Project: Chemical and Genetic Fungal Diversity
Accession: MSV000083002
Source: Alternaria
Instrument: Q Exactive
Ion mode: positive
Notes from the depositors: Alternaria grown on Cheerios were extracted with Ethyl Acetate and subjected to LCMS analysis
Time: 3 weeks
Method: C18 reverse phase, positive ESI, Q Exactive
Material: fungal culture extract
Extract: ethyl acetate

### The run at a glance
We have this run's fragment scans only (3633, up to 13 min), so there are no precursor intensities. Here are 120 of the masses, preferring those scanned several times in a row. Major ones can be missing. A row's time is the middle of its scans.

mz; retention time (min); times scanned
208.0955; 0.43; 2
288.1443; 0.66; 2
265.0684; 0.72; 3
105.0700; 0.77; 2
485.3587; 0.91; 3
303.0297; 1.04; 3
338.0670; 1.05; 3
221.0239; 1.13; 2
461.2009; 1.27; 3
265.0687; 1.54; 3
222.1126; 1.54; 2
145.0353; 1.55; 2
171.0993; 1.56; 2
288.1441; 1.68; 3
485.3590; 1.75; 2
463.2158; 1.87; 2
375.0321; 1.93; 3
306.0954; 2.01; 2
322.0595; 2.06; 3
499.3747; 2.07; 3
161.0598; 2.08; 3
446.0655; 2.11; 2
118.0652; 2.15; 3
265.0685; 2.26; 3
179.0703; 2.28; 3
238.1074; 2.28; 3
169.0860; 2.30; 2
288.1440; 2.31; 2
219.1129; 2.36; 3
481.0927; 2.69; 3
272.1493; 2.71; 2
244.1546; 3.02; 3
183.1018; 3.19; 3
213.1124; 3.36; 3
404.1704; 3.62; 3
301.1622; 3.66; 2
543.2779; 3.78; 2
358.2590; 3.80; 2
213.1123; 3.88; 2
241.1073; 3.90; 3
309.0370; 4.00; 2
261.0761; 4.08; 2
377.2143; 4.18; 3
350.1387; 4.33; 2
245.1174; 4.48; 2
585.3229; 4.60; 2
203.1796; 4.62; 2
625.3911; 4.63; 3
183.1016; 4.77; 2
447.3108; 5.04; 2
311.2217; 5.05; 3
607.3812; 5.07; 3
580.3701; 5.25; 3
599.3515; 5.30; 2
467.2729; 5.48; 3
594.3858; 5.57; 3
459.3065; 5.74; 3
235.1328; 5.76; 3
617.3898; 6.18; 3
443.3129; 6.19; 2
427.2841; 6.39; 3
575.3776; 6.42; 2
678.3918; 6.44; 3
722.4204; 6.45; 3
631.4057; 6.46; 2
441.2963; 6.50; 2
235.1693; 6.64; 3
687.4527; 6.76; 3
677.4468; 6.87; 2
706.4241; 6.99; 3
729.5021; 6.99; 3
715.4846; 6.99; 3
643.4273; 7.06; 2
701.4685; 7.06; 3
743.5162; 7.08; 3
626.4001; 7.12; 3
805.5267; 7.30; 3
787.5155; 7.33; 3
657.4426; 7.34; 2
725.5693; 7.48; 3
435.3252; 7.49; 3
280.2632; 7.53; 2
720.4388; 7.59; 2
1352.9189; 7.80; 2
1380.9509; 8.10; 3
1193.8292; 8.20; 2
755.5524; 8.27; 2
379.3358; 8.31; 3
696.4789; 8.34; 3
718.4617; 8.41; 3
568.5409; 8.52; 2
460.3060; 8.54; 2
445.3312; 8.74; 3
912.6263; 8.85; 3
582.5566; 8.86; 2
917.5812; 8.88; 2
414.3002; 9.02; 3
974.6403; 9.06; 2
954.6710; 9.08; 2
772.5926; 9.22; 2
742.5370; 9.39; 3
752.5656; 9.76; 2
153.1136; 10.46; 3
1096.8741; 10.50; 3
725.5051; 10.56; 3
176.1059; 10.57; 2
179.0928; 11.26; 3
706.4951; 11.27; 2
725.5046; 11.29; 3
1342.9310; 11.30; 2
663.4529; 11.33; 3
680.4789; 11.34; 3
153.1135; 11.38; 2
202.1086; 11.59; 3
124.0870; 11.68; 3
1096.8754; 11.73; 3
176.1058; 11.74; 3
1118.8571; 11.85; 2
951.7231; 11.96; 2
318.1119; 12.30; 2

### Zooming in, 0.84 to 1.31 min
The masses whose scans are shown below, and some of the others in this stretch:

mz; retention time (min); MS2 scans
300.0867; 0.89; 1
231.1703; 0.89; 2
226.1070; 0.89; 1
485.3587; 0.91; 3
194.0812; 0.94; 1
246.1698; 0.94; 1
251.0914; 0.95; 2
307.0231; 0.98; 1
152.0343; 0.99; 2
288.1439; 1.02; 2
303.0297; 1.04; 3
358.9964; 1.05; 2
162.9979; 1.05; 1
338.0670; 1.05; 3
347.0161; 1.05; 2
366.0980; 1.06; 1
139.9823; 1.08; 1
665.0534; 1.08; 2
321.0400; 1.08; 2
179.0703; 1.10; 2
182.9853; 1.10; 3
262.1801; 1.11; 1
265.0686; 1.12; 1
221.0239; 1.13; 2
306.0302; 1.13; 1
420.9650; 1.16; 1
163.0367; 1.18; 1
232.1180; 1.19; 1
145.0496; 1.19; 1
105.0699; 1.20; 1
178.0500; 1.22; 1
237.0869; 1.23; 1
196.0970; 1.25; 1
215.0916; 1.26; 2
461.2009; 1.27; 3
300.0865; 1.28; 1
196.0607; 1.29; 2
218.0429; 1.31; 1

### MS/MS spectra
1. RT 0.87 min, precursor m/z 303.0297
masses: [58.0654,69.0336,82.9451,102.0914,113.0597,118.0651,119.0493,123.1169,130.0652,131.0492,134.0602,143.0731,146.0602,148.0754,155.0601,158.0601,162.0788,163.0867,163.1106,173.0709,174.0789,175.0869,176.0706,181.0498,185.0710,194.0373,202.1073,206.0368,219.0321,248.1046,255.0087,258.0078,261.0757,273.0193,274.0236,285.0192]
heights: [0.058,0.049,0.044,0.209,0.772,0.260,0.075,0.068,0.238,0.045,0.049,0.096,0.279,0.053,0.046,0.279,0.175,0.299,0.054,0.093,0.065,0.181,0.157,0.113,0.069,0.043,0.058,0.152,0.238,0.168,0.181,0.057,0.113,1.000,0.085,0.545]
Likely formula C12H12Cl2N2O3 ([M+H]+, ion C12H13Cl2N2O3+).
Peak formulas, by exact mass: 285.0192 C12H11Cl2N2O2+ | 273.0193 C11H11Cl2N2O2+ | 258.0078 C11H10Cl2NO2+ | 255.0087 C11H9Cl2N2O+ | 219.0321 C11H8ClN2O+ | 206.0368 C11H9ClNO+ | 194.0373 C10H9ClNO+ | 185.0710 C11H9N2O+ | 176.0706 C10H10NO2+ | 175.0869 C10H11N2O+ | 173.0709 C10H9N2O+ | 163.0867 C9H11N2O+ | 162.0788 C9H10N2O+• | 158.0601 C10H8NO+ | 155.0601 C10H7N2+ | 148.0754 C9H10NO+ | 146.0602 C9H8NO+ | 134.0602 C8H8NO+ | 131.0492 C9H7O+ | 130.0652 C9H8N+ | 119.0493 C8H7O+ | 118.0651 C8H8N+ | 113.0597 C6H9O2+ | 82.9451 CHCl2+ | 69.0336 C4H5O+ | 58.0654 C3H8N+

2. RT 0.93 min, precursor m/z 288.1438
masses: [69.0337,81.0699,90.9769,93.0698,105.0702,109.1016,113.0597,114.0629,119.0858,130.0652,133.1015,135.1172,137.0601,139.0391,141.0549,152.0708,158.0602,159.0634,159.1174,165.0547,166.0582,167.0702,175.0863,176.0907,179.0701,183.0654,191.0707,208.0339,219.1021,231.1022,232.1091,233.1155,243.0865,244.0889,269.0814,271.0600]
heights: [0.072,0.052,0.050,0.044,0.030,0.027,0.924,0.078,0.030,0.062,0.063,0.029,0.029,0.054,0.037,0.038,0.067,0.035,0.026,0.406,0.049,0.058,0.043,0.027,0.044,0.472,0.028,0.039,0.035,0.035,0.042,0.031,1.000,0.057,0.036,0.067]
Tentative composition C13H22NO6+.
Peak formulas, by exact mass: 243.0865 C11H15O6+ | 183.0654 C9H11O4+ | 179.0701 C10H11O3+ | 167.0702 C9H11O3+ | 158.0602 C10H8NO+ | 139.0391 C7H7O3+ | 133.1015 C10H13+ | 113.0597 C6H9O2+ | 93.0698 C7H9+ | 81.0699 C6H9+ | 69.0337 C4H5O+

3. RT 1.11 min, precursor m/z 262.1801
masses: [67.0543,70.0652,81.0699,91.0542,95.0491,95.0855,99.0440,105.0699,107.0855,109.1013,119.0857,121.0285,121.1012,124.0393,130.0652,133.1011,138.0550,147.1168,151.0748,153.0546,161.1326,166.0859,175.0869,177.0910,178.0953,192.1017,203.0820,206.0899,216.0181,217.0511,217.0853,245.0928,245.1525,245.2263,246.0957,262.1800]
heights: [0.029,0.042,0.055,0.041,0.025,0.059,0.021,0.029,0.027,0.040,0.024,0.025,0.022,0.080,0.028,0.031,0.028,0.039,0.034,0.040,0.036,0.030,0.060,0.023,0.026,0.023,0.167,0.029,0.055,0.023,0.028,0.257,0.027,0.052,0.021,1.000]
Tentative composition C16H24NO2+. A better scan would help confirm this.

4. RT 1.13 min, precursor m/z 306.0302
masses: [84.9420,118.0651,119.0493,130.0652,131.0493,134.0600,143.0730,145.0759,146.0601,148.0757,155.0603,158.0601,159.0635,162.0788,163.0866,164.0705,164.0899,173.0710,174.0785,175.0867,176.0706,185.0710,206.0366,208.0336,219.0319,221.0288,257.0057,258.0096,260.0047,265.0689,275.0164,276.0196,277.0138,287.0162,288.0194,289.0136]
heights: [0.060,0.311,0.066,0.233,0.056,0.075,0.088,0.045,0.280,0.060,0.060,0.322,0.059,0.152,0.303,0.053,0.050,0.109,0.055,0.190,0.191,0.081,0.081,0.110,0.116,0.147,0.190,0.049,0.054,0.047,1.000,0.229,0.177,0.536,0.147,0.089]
No confident match or formula.

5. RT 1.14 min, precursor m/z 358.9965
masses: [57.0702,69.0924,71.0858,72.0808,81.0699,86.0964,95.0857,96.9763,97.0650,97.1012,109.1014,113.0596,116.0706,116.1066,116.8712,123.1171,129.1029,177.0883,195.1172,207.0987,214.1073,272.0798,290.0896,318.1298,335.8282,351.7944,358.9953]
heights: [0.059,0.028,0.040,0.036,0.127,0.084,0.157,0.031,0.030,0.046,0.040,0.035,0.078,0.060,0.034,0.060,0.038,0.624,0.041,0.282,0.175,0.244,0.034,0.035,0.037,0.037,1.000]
Tentative composition C12H14Cl2KN2O4+. This ion alone may not settle the call.

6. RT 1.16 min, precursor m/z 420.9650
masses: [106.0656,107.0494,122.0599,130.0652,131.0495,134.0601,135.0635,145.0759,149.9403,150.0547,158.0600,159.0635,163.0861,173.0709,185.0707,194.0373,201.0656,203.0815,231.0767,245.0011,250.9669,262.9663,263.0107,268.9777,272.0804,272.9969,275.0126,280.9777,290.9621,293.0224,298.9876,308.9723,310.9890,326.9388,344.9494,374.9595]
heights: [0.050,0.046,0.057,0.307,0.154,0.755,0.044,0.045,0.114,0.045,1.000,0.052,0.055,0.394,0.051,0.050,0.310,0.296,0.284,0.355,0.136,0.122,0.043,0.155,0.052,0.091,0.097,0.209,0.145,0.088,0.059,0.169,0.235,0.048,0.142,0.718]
Precursor loses CH2O2 to 374.9595. Fragments with one fitting formula: 130.0652 C9H8N+, 122.0599 C7H8NO+, 106.0656 C7H8N+. Commonly read as 130.0652 (indole methylene), though other structures fit. Candidate ion formulas, none certain: C14H11Cl2N2O7S+, score 0.33.

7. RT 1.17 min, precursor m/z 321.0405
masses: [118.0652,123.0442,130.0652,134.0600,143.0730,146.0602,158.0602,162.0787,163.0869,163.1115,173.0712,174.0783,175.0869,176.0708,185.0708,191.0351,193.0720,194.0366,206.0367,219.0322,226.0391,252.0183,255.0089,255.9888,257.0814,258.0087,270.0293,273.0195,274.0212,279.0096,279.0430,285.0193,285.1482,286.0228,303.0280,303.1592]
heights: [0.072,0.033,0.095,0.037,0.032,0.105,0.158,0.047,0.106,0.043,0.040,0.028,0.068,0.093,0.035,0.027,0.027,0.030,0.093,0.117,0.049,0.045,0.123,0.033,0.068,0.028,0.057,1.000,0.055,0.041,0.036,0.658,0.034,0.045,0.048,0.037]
[M+H]+ of C12H14Cl2N2O4; a weak lead is NC(=O)c1ccc(C(O)C(CO)NC(=O)C(Cl)Cl)cc1 or something close to it.
Candidates for C12H14Cl2N2O4 [M+H]+, with the chance of each: 0.36 NC(=O)c1ccc(C(O)C(CO)NC(=O)C(Cl)Cl)cc1 | 0.03 O=CNc1ccc(C(O)C(CO)NC(=O)C(Cl)Cl)cc1 (in silico) | 0.61 something else
Peak formulas, by exact mass: 285.0193 C12H11Cl2N2O2+ | 273.0195 C11H11Cl2N2O2+ | 255.0089 C11H9Cl2N2O+ | 252.0183 C9H12Cl2NO3+ | 219.0322 C11H8ClN2O+ | 206.0367 C11H9ClNO+ | 176.0708 C10H10NO2+ | 175.0869 C10H11N2O+ | 163.1115 C11H15O+ | 163.0869 C9H11N2O+ | 158.0602 C10H8NO+ | 146.0602 C9H8NO+ | 130.0652 C9H8N+ | 118.0652 C8H8N+

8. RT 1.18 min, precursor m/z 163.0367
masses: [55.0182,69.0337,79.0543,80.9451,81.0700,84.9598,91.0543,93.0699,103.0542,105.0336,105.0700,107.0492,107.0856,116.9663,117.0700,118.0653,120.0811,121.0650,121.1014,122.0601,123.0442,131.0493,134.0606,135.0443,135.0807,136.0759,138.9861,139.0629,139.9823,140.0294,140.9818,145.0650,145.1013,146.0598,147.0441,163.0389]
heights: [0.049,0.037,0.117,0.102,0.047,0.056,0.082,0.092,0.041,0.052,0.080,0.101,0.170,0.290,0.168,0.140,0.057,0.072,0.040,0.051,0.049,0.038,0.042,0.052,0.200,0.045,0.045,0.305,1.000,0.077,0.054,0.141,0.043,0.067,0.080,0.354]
Ion formula C7H8NaO3+; adduct and structure open. This ion alone may not settle the call. Some main peaks are unassigned, so the spectrum may be mixed.

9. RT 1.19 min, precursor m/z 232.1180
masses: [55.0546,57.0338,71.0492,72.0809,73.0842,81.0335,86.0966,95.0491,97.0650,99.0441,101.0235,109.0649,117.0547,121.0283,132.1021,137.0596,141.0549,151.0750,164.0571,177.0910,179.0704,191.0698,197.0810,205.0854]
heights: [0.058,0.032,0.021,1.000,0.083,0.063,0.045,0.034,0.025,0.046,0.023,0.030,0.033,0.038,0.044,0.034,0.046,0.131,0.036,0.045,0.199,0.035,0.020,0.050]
Ion formula C10H18NO5+; adduct and structure open.
Peak formulas, by exact mass: 179.0704 C10H11O3+ | 151.0750 C9H11O2+ | 141.0549 C7H9O3+ | 99.0441 C5H7O2+ | 81.0335 C5H5O+ | 55.0546 C4H7+

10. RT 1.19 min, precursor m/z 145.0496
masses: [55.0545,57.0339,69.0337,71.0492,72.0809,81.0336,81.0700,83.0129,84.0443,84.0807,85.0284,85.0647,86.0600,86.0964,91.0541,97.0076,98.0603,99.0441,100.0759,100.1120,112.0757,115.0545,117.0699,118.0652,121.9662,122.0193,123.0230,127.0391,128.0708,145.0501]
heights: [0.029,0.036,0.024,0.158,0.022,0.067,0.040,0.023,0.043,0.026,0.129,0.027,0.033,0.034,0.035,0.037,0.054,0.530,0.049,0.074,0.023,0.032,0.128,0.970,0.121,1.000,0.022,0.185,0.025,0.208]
Ion formula C6H9O4+; adduct and structure open. Some main peaks are unassigned, so the spectrum may be mixed.

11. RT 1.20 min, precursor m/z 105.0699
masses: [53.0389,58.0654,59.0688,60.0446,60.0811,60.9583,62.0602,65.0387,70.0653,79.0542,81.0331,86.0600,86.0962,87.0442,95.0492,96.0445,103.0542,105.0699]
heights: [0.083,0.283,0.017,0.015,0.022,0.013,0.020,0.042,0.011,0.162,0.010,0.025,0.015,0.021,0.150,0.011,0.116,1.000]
Ion formula C8H9+; adduct and structure open.

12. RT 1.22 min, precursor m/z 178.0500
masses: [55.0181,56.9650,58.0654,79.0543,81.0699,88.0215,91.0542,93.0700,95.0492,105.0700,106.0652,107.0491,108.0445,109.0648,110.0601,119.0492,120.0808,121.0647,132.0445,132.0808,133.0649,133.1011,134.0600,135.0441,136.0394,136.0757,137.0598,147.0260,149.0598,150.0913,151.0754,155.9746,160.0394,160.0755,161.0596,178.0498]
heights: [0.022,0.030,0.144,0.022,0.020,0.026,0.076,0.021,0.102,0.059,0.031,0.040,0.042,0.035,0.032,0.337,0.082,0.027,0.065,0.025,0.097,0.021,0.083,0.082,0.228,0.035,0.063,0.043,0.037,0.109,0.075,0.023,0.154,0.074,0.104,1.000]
Likely formula C9H7NO3 ([M+H]+, ion C9H8NO3+).
Peak formulas, by exact mass: 178.0498 C9H8NO3+ (precursor) | 160.0394 C9H6NO2+ | 136.0394 C7H6NO2+ | 135.0441 C8H7O2+ | 134.0600 C8H8NO+ | 132.0445 C8H6NO+ | 119.0492 C8H7O+ | 108.0445 C6H6NO+ | 107.0491 C7H7O+ | 106.0652 C7H8N+ | 95.0492 C6H7O+ | 91.0542 C7H7+ | 79.0543 C6H7+ | 55.0181 C3H3O+

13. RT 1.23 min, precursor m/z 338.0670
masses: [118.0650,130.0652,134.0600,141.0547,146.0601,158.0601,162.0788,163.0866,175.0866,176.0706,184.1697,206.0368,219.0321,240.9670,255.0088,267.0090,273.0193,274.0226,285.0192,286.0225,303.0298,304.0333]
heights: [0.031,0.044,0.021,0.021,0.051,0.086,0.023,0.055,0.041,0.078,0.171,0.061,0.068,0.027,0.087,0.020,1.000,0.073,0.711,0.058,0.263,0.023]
Elutes with scan 7, and together they fit one molecule, C12H14Cl2N2O4, as [M+H]+ there and [M+NH4]+ here. That would make the ion C12H18Cl2N3O4+.
Candidates for C12H14Cl2N2O4 [M+NH4]+, with the chance of each: 0.18 NC(=O)c1ccc(C(O)C(CO)NC(=O)C(Cl)Cl)cc1 | 0.12 O=CNc1ccc(C(O)C(CO)NC(=O)C(Cl)Cl)cc1 (in silico) | 0.70 something else
Peak formulas, by exact mass: 303.0298 C12H13Cl2N2O3+ | 285.0192 C12H11Cl2N2O2+ | 273.0193 C11H11Cl2N2O2+ | 255.0088 C11H9Cl2N2O+ | 219.0321 C11H8ClN2O+ | 206.0368 C11H9ClNO+ | 176.0706 C10H10NO2+ | 175.0866 C10H11N2O+ | 163.0866 C9H11N2O+ | 158.0601 C10H8NO+ | 146.0601 C9H8NO+ | 130.0652 C9H8N+

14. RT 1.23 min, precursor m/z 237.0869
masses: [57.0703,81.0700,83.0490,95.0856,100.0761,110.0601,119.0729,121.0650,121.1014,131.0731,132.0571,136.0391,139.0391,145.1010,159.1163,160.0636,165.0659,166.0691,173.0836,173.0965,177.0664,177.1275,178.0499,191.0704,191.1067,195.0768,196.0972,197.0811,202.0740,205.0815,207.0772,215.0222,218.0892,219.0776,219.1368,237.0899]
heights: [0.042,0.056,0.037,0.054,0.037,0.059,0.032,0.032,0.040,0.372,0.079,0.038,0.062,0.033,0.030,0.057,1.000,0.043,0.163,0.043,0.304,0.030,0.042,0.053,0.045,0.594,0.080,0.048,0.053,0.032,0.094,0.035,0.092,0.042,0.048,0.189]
Tentative composition C11H13N2O4+.
Peak formulas, by exact mass: 237.0899 C11H13N2O4+ (precursor) | 207.0772 C10H11N2O3+ | 195.0768 C9H11N2O3+ | 178.0499 C9H8NO3+ | 177.0664 C9H9N2O2+ | 165.0659 C8H9N2O2+ | 139.0391 C7H7O3+ | 131.0731 C9H9N+• | 121.1014 C9H13+ | 110.0601 C6H8NO+ | 95.0856 C7H11+ | 81.0700 C6H9+ | 57.0703 C4H9+

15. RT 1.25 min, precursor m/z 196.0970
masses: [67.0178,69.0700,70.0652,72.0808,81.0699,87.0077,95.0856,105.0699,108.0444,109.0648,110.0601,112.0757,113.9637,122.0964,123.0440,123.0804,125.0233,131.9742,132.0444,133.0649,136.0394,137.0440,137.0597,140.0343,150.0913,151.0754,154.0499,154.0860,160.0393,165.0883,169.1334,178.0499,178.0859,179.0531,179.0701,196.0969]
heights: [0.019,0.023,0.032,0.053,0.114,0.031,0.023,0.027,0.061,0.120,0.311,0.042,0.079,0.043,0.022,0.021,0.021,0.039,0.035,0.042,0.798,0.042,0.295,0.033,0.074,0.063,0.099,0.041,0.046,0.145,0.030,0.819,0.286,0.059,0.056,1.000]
Ion formula C10H14NO3+; adduct and structure open.
Peak formulas, by exact mass: 196.0969 C10H14NO3+ (precursor) | 179.0701 C10H11O3+ | 178.0859 C10H12NO2+ | 154.0860 C8H12NO2+ | 154.0499 C7H8NO3+ | 151.0754 C9H11O2+ | 150.0913 C9H12NO+ | 140.0343 C6H6NO3+ | 137.0597 C8H9O2+ | 136.0394 C7H6NO2+ | 133.0649 C9H9O+ | 132.0444 C8H6NO+ | 122.0964 C8H12N+ | 112.0757 C6H10NO+ | 110.0601 C6H8NO+ | 109.0648 C7H9O+ | 108.0444 C6H6NO+ | 81.0699 C6H9+ | 72.0808 C4H10N+

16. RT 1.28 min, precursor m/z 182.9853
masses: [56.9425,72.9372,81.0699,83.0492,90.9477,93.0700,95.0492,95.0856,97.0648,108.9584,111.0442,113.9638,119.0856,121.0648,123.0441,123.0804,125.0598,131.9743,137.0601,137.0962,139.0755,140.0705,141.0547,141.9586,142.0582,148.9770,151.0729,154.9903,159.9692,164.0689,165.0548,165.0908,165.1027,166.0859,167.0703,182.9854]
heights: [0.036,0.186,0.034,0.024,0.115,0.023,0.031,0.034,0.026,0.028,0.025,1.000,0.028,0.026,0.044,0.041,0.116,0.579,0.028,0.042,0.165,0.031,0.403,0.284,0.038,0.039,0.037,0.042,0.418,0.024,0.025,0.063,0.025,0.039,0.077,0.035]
Reads as inorganic or metal-containing ion.

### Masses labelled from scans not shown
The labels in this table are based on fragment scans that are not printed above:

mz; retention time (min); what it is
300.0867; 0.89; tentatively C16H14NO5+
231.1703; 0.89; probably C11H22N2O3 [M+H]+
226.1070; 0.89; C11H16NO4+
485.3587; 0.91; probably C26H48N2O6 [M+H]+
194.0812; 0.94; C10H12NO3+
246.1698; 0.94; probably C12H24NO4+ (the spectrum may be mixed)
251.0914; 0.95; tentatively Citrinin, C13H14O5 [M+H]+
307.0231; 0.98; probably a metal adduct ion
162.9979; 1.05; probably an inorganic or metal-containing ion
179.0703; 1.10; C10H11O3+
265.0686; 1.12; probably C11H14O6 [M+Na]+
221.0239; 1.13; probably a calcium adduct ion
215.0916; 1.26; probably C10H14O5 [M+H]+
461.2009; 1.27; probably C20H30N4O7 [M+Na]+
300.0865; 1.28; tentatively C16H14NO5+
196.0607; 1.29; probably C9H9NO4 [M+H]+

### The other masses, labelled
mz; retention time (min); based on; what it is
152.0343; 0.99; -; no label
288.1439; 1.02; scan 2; tentatively C13H22NO6+
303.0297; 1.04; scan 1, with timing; probably [M+H-H2O]+ of the molecule that gives 321.0400 (tentatively NC(=O)c1ccc(C(O)C(CO)NC(=O)C(Cl)Cl)cc1 or an isomer)
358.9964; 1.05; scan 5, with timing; probably [M+K]+ of the molecule that gives 321.0400 (tentatively NC(=O)c1ccc(C(O)C(CO)NC(=O)C(Cl)Cl)cc1 or an isomer)
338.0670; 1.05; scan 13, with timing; probably [M+NH4]+ of the molecule that gives 321.0400 (tentatively NC(=O)c1ccc(C(O)C(CO)NC(=O)C(Cl)Cl)cc1 or an isomer)
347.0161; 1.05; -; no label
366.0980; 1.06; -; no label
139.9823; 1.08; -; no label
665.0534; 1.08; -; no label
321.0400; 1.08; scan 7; tentatively NC(=O)c1ccc(C(O)C(CO)NC(=O)C(Cl)Cl)cc1 or an isomer, C12H14Cl2N2O4 [M+H]+
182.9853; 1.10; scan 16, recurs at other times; probably an inorganic or metal-containing ion (perhaps background, or a peak's tail)
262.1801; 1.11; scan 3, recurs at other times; tentatively C16H24NO2+ (perhaps background, or a peak's tail)
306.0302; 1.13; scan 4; no label
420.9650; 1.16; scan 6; no label
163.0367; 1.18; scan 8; probably C7H8NaO3+ (the spectrum may be mixed)
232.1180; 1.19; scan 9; C10H18NO5+
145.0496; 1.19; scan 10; probably C6H9O4+ (the spectrum may be mixed)
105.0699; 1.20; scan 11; probably C8H9+
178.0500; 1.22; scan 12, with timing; probably [M+H-H2O]+ of the molecule that gives 196.0607 (C9H9NO4)
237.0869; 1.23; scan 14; tentatively C11H13N2O4+
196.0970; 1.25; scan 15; C10H14NO3+
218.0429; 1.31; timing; probably [M+Na]+ of the molecule that gives 196.0607 (C9H9NO4)

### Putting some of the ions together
- At 1.08 min, 4 masses probably come from one molecule, tentatively NC(=O)c1ccc(C(O)C(CO)NC(=O)C(Cl)Cl)cc1 or an isomer (C12H14Cl2N2O4): 321.0400 [M+H]+, 338.0670 [M+NH4]+, 358.9964 [M+K]+ and 303.0297 [M+H-H2O]+.
- At 1.29 min, 3 masses probably come from one molecule, C9H9NO4: 196.0607 [M+H]+, 218.0429 [M+Na]+ and 178.0500 [M+H-H2O]+.